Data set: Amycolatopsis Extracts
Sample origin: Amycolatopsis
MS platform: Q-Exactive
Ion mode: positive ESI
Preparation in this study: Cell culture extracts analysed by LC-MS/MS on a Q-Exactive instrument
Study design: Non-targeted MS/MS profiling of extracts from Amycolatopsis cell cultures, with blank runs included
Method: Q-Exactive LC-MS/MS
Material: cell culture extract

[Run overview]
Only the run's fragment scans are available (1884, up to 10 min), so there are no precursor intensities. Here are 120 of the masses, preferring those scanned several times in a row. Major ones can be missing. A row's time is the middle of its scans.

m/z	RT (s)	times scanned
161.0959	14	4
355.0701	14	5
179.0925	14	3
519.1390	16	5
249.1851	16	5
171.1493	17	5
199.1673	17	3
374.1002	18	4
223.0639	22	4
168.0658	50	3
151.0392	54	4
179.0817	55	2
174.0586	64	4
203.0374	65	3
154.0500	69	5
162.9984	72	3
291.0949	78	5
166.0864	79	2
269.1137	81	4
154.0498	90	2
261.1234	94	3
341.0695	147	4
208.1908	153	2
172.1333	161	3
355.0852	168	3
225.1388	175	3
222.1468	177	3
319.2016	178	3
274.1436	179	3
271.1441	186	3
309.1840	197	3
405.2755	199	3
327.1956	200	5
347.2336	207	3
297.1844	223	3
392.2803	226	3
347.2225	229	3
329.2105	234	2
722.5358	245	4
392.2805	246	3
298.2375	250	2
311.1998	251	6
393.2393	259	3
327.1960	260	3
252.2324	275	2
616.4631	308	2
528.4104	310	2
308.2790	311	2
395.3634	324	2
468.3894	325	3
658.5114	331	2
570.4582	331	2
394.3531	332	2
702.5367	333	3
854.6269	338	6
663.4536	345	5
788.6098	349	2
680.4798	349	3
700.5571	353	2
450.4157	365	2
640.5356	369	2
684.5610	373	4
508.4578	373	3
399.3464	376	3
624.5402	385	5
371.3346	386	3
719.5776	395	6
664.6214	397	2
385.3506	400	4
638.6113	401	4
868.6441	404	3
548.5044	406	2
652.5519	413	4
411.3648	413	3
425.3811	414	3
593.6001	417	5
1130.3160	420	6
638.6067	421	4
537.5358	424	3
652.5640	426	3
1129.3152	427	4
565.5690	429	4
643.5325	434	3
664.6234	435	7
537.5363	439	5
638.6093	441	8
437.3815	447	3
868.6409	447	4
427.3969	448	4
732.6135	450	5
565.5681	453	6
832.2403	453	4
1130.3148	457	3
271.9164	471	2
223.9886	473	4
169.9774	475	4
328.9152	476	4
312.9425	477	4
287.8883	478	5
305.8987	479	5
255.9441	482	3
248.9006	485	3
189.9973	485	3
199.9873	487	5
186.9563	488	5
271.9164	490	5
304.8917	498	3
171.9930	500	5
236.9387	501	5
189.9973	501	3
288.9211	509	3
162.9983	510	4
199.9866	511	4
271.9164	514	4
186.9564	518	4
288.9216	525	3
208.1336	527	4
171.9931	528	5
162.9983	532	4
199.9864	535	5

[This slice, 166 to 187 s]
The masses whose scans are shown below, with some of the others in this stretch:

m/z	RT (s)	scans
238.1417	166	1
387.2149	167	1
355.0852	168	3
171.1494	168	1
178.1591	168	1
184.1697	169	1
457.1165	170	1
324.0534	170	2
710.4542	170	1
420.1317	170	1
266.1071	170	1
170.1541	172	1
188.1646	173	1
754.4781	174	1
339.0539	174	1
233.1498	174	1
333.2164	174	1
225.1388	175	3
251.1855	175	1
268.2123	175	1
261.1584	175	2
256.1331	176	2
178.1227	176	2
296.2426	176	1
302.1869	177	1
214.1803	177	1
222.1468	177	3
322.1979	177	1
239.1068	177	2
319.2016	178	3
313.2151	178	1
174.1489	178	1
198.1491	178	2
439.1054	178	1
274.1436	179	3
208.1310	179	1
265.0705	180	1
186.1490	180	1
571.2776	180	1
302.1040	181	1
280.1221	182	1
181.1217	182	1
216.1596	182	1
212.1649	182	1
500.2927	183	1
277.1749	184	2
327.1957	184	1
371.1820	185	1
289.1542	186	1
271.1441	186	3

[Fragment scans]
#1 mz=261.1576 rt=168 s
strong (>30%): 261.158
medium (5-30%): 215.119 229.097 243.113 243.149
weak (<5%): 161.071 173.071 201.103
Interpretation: Tentative composition C13H22N2NaO2+. Another ion of the same compound would help confirm this.

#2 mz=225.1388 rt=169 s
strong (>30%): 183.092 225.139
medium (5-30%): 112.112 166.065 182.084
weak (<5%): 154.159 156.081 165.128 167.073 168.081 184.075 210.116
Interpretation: Likely formula C15H16N2 ([M+H]+, ion C15H17N2+). (p = 0.96).
Fragment ions: 166.065 C12H8N+ (loss of C3H9N); 167.073 C12H9N+•; 182.084 C12H10N2+•; 183.092 C12H11N2+ (loss of C3H6); 225.139 precursor

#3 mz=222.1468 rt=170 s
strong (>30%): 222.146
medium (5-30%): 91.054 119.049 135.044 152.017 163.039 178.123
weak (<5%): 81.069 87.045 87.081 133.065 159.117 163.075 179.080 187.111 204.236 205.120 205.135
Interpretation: Tentative composition C11H21NNaO2+.

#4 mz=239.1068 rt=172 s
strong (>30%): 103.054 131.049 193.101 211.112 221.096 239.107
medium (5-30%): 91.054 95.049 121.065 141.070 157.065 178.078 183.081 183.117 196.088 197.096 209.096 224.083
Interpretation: The ion is C16H15O2+. (p = 1.00).
Fragment ions: 91.054 C7H7+; 95.049 C6H7O+; 103.054 C8H7+; 121.065 C8H9O+; 131.049 C9H7O+; 141.070 C11H9+ (loss of C5H6O2); 157.065 C11H9O+ (loss of C5H6O); 178.078 C14H10+•; 183.081 C13H11O+ (loss of C3H4O); 183.117 C14H15+ (loss of C2O2); 193.101 C15H13+ (loss of CH2O2); 197.096 C14H13O+ (loss of C2H2O); 209.096 C15H13O+ (loss of CH2O); 211.112 C15H15O+ (loss of CO); 221.096 C16H13O+ (loss of H2O); 224.083 C15H12O2+•; 239.107 precursor

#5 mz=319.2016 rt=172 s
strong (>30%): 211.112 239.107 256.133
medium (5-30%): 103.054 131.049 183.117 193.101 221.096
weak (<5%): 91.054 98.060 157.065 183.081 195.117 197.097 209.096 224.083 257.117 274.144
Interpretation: Tentative composition C18H27N2O3+. Some main peaks are unassigned, so the spectrum may be mixed.

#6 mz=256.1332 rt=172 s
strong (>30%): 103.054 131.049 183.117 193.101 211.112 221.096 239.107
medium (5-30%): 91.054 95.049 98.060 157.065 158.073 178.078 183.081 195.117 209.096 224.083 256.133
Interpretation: The ion is C16H18NO2+. (p = 0.99).
Fragment ions: 91.054 C7H7+; 95.049 C6H7O+; 98.060 C5H8NO+; 103.054 C8H7+; 131.049 C9H7O+; 157.065 C11H9O+ (loss of C5H9NO); 158.073 C11H10O+•; 178.078 C14H10+•; 183.081 C13H11O+ (loss of C3H7NO); 183.117 C14H15+ (loss of C2H3NO2); 193.101 C15H13+ (loss of CH5NO2); 195.117 C15H15+ (loss of CH3NO2); 209.096 C15H13O+ (loss of CH5NO); 211.112 C15H15O+ (loss of CH3NO); 221.096 C16H13O+ (loss of H2O + NH3); 239.107 C16H15O2+ (loss of NH3); 256.133 precursor

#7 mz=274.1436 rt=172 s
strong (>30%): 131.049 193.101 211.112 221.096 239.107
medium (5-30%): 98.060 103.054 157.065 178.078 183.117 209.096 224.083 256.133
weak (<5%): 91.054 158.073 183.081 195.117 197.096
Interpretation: The ion is C16H20NO3+. (p = 0.99).
Fragment ions: 91.054 C7H7+; 98.060 C5H8NO+; 103.054 C8H7+; 131.049 C9H7O+; 157.065 C11H9O+; 183.081 C13H11O+ (loss of C3H9NO2); 183.117 C14H15+ (loss of C2H5NO3); 193.101 C15H13+; 195.117 C15H15+ (loss of CH5NO3); 197.096 C14H13O+ (loss of C2H7NO2); 209.096 C15H13O+; 211.112 C15H15O+ (loss of CH5NO2); 221.096 C16H13O+ (loss of 2 H2O + NH3); 239.107 C16H15O2+ (loss of H2O + NH3); 256.133 C16H18NO2+ (loss of H2O)

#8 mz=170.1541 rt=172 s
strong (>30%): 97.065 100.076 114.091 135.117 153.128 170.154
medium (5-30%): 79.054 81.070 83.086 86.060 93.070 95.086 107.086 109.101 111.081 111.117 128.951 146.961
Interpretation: The ion is C10H20NO+. (p = 1.00).
Fragment ions: 79.054 C6H7+; 81.070 C6H9+ (loss of C4H11NO); 83.086 C6H11+ (loss of C4H9NO); 86.060 C4H8NO+ (loss of C6H12); 93.070 C7H9+; 95.086 C7H11+ (loss of C3H9NO); 97.065 C6H9O+ (loss of C4H11N); 100.076 C5H10NO+ (loss of C5H10); 107.086 C8H11+; 109.101 C8H13+ (loss of C2H7NO); 111.081 C7H11O+ (loss of C3H9N); 111.117 C8H15+ (loss of C2H5NO); 114.091 C6H12NO+ (loss of C4H8); 135.117 C10H15+ (loss of H2O + NH3); 153.128 C10H17O+ (loss of NH3); 170.154 precursor

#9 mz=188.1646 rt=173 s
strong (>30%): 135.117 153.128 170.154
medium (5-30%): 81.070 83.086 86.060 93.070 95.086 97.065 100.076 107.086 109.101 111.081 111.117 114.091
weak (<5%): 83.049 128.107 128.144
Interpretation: Likely formula C10H21NO2 ([M+H]+, ion C10H22NO2+). (p = 0.79).
Fragment ions: 81.070 C6H9+; 83.086 C6H11+; 86.060 C4H8NO+; 93.070 C7H9+; 95.086 C7H11+; 97.065 C6H9O+; 100.076 C5H10NO+ (loss of C5H12O); 107.086 C8H11+; 109.101 C8H13+; 111.081 C7H11O+; 111.117 C8H15+ (loss of C2H7NO2); 114.091 C6H12NO+ (loss of C4H10O); 135.117 C10H15+ (loss of 2 H2O + NH3); 153.128 C10H17O+ (loss of H2O + NH3); 170.154 C10H20NO+ (loss of H2O)

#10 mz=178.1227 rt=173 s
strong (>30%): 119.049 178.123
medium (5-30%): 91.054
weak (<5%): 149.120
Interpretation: The ion is C11H16NO+. (p = 0.99).
Fragment ions: 91.054 C7H7+ (loss of C4H9NO); 119.049 C8H7O+ (loss of C3H9N); 178.123 precursor

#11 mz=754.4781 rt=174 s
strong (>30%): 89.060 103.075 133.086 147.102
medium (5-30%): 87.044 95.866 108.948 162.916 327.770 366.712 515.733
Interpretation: Likely formula C33H68O17 ([M+NH4]+, ion C33H72NO17+). (p = 0.92).
Fragment ions: 87.044 C4H7O2+; 89.060 C4H9O2+; 103.075 C5H11O2+; 133.086 C6H13O3+; 147.102 C7H15O3+
Candidates for C33H68O17 [M+NH4]+, with the chance of each: COCCOCCOCCOCCOCCOCCOCCOCCOCCOCCOCCOCCOCCOCCOCCOCCO: 48%; other: 52%

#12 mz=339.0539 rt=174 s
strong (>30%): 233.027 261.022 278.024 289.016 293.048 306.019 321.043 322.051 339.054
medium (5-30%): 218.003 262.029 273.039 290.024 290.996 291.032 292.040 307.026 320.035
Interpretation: Tentative composition C15H15O7S+. (p = 0.61).
Fragment ions: 233.027 C12H9O3S+; 261.022 C13H9O4S+ (loss of C2H6O3); 262.029 C13H10O4S+•; 273.039 C14H9O6+; 278.024 C13H10O5S+•; 289.016 C14H9O5S+; 290.024 C14H10O5S+•; 290.996 C13H7O6S+; 291.032 C14H11O5S+ (loss of CH4O2); 292.040 C14H12O5S+•; 293.048 C14H13O5S+ (loss of CH2O2); 306.019 C14H10O6S+•; 307.026 C14H11O6S+ (loss of CH4O); 321.043 C15H13O6S+ (loss of H2O); 322.051 C15H14O6S+•; 339.054 precursor
Candidates for C15H14O7S [M+H]+, with the chance of each: Incarxanthone B, COC(=O)C1(O)c2c(oc3cccc(O)c3c2=O)CC(S)C1O: 37%; Preussochromone A, COC(=O)C1(O)c2c(oc3cccc(O)c3c2=O)SC(C)C1O: 14%; other: 49%

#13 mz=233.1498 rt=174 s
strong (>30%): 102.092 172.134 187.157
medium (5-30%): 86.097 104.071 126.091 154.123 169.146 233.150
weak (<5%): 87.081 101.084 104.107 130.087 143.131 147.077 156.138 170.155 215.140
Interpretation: Likely formula C10H20N2O4 ([M+H]+, ion C10H21N2O4+). (p = 0.89).
Fragment ions: 86.097 C5H12N+; 102.092 C5H12NO+; 104.071 C4H10NO2+; 126.091 C7H12NO+; 154.123 C9H16NO+ (loss of CH5NO3); 172.134 C9H18NO2+ (loss of CH3NO2); 233.150 precursor

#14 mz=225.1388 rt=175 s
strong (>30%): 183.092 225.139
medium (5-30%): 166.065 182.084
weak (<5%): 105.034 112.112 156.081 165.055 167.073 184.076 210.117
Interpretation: Likely formula C15H16N2 ([M+H]+, ion C15H17N2+). (p = 0.99).
Fragment ions: 166.065 C12H8N+ (loss of C3H9N); 182.084 C12H10N2+•; 183.092 C12H11N2+ (loss of C3H6); 225.139 precursor

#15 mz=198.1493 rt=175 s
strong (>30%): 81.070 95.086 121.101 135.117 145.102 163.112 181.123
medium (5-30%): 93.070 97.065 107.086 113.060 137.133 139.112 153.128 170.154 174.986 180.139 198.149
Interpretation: Tentative composition C11H20NO2+. (p = 0.90).
Fragment ions: 81.070 C6H9+; 93.070 C7H9+; 95.086 C7H11+; 97.065 C6H9O+; 107.086 C8H11+ (loss of C3H9NO2); 113.060 C6H9O2+ (loss of C5H11N); 121.101 C9H13+ (loss of C2H7NO2); 135.117 C10H15+ (loss of CH5NO2); 137.133 C10H17+ (loss of CH3NO2); 139.112 C9H15O+ (loss of C2H5NO); 145.102 C11H13+ (loss of 2 H2O + NH3); 153.128 C10H17O+ (loss of CH3NO); 163.112 C11H15O+ (loss of H2O + NH3); 170.154 C10H20NO+ (loss of CO); 180.139 C11H18NO+ (loss of H2O); 181.123 C11H17O2+ (loss of NH3); 198.149 precursor

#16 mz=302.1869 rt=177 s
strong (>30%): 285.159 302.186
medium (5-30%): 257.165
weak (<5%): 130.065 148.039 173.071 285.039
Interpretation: Likely formula C17H23N3O2 ([M+H]+, ion C17H24N3O2+). (p = 0.73).
Fragment ions: 257.165 C16H21N2O+ (loss of CH3NO); 285.159 C17H21N2O2+ (loss of NH3); 302.186 precursor

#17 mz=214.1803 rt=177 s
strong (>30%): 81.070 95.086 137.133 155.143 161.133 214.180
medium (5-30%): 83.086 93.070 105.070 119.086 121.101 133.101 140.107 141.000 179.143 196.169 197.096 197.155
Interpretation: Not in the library, but it fragments like FA 12:1;O offset by -0.9840 = +HN -O. Formula C12H23NO2, [M+H]+. Likely change: O replaced by NH (such as acid to amide). The scaffold is a hypothesis.
Fragment ions: 81.070 C6H9+; 83.086 C6H11+; 93.070 C7H9+; 95.086 C7H11+; 105.070 C8H9+; 119.086 C9H11+; 121.101 C9H13+; 133.101 C10H13+; 137.133 C10H17+ (loss of C2H7NO2); 155.143 C10H19O+ (loss of C2H5NO); 161.133 C12H17+ (loss of 2 H2O + NH3); 179.143 C12H19O+ (loss of H2O + NH3); 196.169 C12H22NO+ (loss of H2O); 197.155 C12H21O2+ (loss of NH3); 214.180 precursor

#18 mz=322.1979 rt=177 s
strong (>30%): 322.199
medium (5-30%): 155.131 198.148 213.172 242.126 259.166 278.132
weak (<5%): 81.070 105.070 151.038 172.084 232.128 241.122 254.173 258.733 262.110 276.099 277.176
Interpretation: Neutral losses: CH3NO to 277.176. Low-mass fragments fit 105.070 C8H9+, 81.070 C6H9+. Ranked ion formulas (unconfirmed): C13H28N3O6+, score 0.15. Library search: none.

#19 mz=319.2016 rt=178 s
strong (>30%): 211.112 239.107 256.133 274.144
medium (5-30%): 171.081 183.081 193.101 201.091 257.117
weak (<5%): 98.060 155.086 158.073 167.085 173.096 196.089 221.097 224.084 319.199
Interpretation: Tentative composition C18H27N2O3+. (p = 0.81).
Fragment ions: 155.086 C12H11+; 171.081 C12H11O+; 193.101 C15H13+; 201.091 C13H13O2+; 211.112 C15H15O+; 256.133 C16H18NO2+; 274.144 C16H20NO3+ (loss of C2H7N); 319.199 precursor

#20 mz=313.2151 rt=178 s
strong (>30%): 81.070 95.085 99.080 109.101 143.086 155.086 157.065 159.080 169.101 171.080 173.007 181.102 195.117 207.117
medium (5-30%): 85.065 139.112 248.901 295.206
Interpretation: Tentative composition C21H29O2+. (p = 0.87).
Fragment ions: 81.070 C6H9+; 85.065 C5H9O+; 95.085 C7H11+; 99.080 C6H11O+; 109.101 C8H13+; 139.112 C9H15O+; 143.086 C11H11+; 155.086 C12H11+; 157.065 C11H9O+; 159.080 C11H11O+; 169.101 C13H13+; 171.080 C12H11O+; 181.102 C14H13+; 195.117 C15H15+; 295.206 C21H27O+ (loss of H2O)

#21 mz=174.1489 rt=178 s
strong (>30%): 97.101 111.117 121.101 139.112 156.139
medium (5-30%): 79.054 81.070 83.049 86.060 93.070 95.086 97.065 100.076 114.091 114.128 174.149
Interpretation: The ion is C9H20NO2+. (p = 1.00).
Fragment ions: 79.054 C6H7+; 81.070 C6H9+; 83.049 C5H7O+; 86.060 C4H8NO+ (loss of C5H12O); 93.070 C7H9+; 95.086 C7H11+; 97.065 C6H9O+; 97.101 C7H13+ (loss of C2H7NO2); 100.076 C5H10NO+ (loss of C4H10O); 111.117 C8H15+ (loss of CH5NO2); 114.091 C6H12NO+ (loss of C3H8O); 114.128 C7H16N+ (loss of C2H4O2); 121.101 C9H13+ (loss of 2 H2O + NH3); 139.112 C9H15O+ (loss of H2O + NH3); 156.139 C9H18NO+ (loss of H2O); 174.149 precursor

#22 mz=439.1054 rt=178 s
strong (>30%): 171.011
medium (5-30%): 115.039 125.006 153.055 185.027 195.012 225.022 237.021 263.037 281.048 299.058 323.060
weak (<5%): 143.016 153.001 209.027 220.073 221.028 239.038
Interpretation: Low-mass fragments fit 115.039 C5H7O3+. Ranked ion formulas (unconfirmed): C20H23O9S+, score 0.47. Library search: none.

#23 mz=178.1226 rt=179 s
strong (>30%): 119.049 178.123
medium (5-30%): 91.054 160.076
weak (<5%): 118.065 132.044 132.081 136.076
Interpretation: The ion is C11H16NO+. (p = 0.99).
Fragment ions: 91.054 C7H7+ (loss of C4H9NO); 119.049 C8H7O+ (loss of C3H9N); 132.081 C9H10N+ (loss of C2H6O); 136.076 C8H10NO+ (loss of C3H6); 178.123 precursor
Candidates for C11H16NO [M]+, with the chance of each: trimethyl(phenacyl)azanium, C[N+](C)(C)CC(=O)c1ccccc1: 19%; [(E)-2-(4-hydroxyphenyl)ethenyl]-trimethylazanium, C[N+](C)(C)C=Cc1ccc(O)cc1: 6%; trimethyl-(4-methylbenzoyl)azanium, Cc1ccc(C(=O)[N+](C)(C)C)cc1: 6%; (2-formylphenyl)methyl-trimethylazanium, C[N+](C)(C)Cc1ccccc1C=O: 4%; other: 65%

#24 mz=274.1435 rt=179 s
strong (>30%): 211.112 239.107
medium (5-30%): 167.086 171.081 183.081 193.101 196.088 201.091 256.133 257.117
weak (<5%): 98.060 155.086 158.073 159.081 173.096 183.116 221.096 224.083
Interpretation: The ion is C16H20NO3+. (p = 1.00).
Fragment ions: 155.086 C12H11+; 167.086 C13H11+; 171.081 C12H11O+; 183.081 C13H11O+ (loss of C3H9NO2); 193.101 C15H13+; 201.091 C13H13O2+ (loss of C3H7NO); 211.112 C15H15O+ (loss of CH5NO2); 239.107 C16H15O2+ (loss of H2O + NH3); 256.133 C16H18NO2+ (loss of H2O); 257.117 C16H17O3+ (loss of NH3)

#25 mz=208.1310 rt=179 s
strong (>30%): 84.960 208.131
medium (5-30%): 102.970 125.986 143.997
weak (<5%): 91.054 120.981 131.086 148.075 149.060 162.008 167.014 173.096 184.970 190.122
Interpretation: The ion is C10H19NNaO2+. Another ion of the same compound would help confirm this.

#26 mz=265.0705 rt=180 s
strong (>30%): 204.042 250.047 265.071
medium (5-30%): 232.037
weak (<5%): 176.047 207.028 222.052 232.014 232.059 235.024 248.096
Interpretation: Likely formula C13H12O6 ([M+H]+, ion C13H13O6+). (p = 0.83).
Fragment ions: 204.042 C11H8O4+•; 207.028 C10H7O5+ (loss of C3H6O); 232.037 C12H8O5+•; 235.024 C11H7O6+ (loss of C2H6); 250.047 C12H10O6+•; 265.071 precursor
Candidates for C13H12O6 [M+H]+, with the chance of each: 4-hydroxy-5,6,7-trimethoxynaphthalene-1,2-dione, COc1cc2c(c(OC)c1OC)C(O)=CC(=O)C2=O: 20%; 4,5-dihydroxy-7,8-dimethoxy-3-methylnaphthalene-1,2-dione, COc1cc(O)c2c(c1OC)C(=O)C(=O)C(C)=C2O: 13%; 4-hydroxy-5,7,8-trimethoxynaphthalene-1,2-dione, COc1cc(OC)c2c(c1OC)C(=O)C(=O)C=C2O: 8%; 5,8-dihydroxy-2,3-dimethoxy-6-methylnaphthalene-1,4-dione, COC1=C(OC)C(=O)c2c(O)c(C)cc(O)c2C1=O: 7%; 5-hydroxy-7,8-dimethoxy-3-methylnaphthalene-1,2,4-trione, COc1cc(O)c2c(c1OC)C(=O)C(=O)C(C)C2=O: 5%; other: 47%

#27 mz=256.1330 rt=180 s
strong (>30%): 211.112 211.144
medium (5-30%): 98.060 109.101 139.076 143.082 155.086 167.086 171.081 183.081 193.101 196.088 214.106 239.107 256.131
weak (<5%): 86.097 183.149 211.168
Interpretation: Tentative composition C16H18NO2+. (p = 0.78).
Fragment ions: 98.060 C5H8NO+; 109.101 C8H13+; 139.076 C8H11O2+; 155.086 C12H11+; 167.086 C13H11+ (loss of C3H7NO2); 171.081 C12H11O+ (loss of C4H7NO); 183.081 C13H11O+ (loss of C3H7NO); 193.101 C15H13+ (loss of CH5NO2); 211.112 C15H15O+ (loss of CH3NO); 239.107 C16H15O2+ (loss of NH3); 256.131 precursor

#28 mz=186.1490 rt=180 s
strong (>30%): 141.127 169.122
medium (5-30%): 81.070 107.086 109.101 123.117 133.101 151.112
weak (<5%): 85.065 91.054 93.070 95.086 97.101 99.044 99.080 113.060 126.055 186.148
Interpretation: The ion is C10H20NO2+. (p = 1.00).
Fragment ions: 81.070 C6H9+; 107.086 C8H11+; 109.101 C8H13+ (loss of C2H7NO2); 123.117 C9H15+ (loss of CH5NO2); 133.101 C10H13+ (loss of 2 H2O + NH3); 141.127 C9H17O+ (loss of CH3NO); 151.112 C10H15O+ (loss of H2O + NH3); 169.122 C10H17O2+ (loss of NH3); 186.148 precursor

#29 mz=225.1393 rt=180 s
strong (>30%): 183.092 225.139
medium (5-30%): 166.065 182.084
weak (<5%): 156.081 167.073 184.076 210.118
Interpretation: Likely formula C15H16N2 ([M+H]+, ion C15H17N2+). (p = 0.99).
Fragment ions: 166.065 C12H8N+ (loss of C3H9N); 182.084 C12H10N2+•; 183.092 C12H11N2+ (loss of C3H6); 225.139 precursor

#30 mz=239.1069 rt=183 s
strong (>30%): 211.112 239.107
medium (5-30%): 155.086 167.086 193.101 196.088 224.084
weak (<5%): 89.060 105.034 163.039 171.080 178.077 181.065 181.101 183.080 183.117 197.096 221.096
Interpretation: The ion is C16H15O2+. (p = 1.00).
Fragment ions: 155.086 C12H11+ (loss of C4H4O2); 167.086 C13H11+ (loss of C3H4O2); 193.101 C15H13+ (loss of CH2O2); 196.088 C14H12O+•; 211.112 C15H15O+ (loss of CO); 221.096 C16H13O+ (loss of H2O); 239.107 precursor

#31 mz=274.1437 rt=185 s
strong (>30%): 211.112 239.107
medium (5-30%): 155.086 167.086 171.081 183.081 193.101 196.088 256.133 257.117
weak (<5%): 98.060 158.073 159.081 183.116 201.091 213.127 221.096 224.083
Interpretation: The ion is C16H20NO3+. (p = 1.00).
Fragment ions: 155.086 C12H11+; 167.086 C13H11+; 171.081 C12H11O+; 183.081 C13H11O+ (loss of C3H9NO2); 193.101 C15H13+; 211.112 C15H15O+ (loss of CH5NO2); 239.107 C16H15O2+ (loss of H2O + NH3); 256.133 C16H18NO2+ (loss of H2O); 257.117 C16H17O3+ (loss of NH3)

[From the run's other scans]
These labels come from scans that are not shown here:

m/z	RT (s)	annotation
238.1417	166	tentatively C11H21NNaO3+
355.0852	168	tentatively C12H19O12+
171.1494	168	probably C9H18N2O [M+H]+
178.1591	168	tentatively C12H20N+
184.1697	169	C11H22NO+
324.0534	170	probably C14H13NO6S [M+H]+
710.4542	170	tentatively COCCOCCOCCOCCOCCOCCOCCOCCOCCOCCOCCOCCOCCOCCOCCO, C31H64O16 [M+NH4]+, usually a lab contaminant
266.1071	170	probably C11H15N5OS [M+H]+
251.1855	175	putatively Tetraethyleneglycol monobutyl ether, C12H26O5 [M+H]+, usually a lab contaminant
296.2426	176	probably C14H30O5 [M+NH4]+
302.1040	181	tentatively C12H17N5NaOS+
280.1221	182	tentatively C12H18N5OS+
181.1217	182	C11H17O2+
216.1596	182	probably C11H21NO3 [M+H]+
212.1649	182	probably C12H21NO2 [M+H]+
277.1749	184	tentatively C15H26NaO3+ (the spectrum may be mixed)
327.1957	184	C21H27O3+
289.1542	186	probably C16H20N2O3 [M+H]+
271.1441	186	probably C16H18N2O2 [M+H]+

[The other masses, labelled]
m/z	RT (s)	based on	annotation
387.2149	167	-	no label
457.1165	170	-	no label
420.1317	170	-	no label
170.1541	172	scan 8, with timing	probably [M+H-H2O]+ of the molecule that gives 188.1646 (C10H21NO2)
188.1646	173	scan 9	probably C10H21NO2 [M+H]+
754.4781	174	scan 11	probably C33H68O17 [M+NH4]+, in a PEG-type series, so probably a contaminant
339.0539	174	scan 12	tentatively C15H15O7S+
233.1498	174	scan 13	probably C10H20N2O4 [M+H]+
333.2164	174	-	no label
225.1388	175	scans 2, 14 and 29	probably C15H16N2 [M+H]+
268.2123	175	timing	probably [M+NH4]+ of the molecule that gives 251.1855 (putatively Tetraethyleneglycol monobutyl ether), usually a lab contaminant
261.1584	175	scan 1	tentatively C13H22N2NaO2+
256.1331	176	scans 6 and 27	C16H18NO2+
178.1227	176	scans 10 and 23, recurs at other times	C11H16NO+ (perhaps background, or a peak's tail)
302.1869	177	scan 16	probably C17H23N3O2 [M+H]+
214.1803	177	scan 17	probably C12H23NO2 [M+H]+
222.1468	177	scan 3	tentatively C11H21NNaO2+
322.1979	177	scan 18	no label
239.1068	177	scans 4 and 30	C16H15O2+
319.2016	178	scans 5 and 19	tentatively C18H27N2O3+ (the spectrum may be mixed)
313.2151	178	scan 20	tentatively C21H29O2+
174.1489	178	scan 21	C9H20NO2+
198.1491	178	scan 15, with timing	probably [M+H-H2O]+ of the molecule that gives 216.1596 (C11H21NO3)
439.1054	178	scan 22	no label
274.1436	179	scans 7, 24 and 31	C16H20NO3+
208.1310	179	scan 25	probably C10H19NNaO2+
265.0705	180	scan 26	probably C13H12O6 [M+H]+
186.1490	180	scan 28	C10H20NO2+
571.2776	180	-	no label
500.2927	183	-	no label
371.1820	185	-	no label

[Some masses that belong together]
- At 173 s, 2 masses probably come from one molecule, C10H21NO2: 188.1646 [M+H]+ and 170.1541 [M+H-H2O]+.
- At 175 s, 2 masses probably come from one molecule, putatively Tetraethyleneglycol monobutyl ether (C12H26O5), usually a lab contaminant: 251.1855 [M+H]+ and 268.2123 [M+NH4]+.
- At 182 s, 2 masses probably come from one molecule, C11H21NO3: 216.1596 [M+H]+ and 198.1491 [M+H-H2O]+.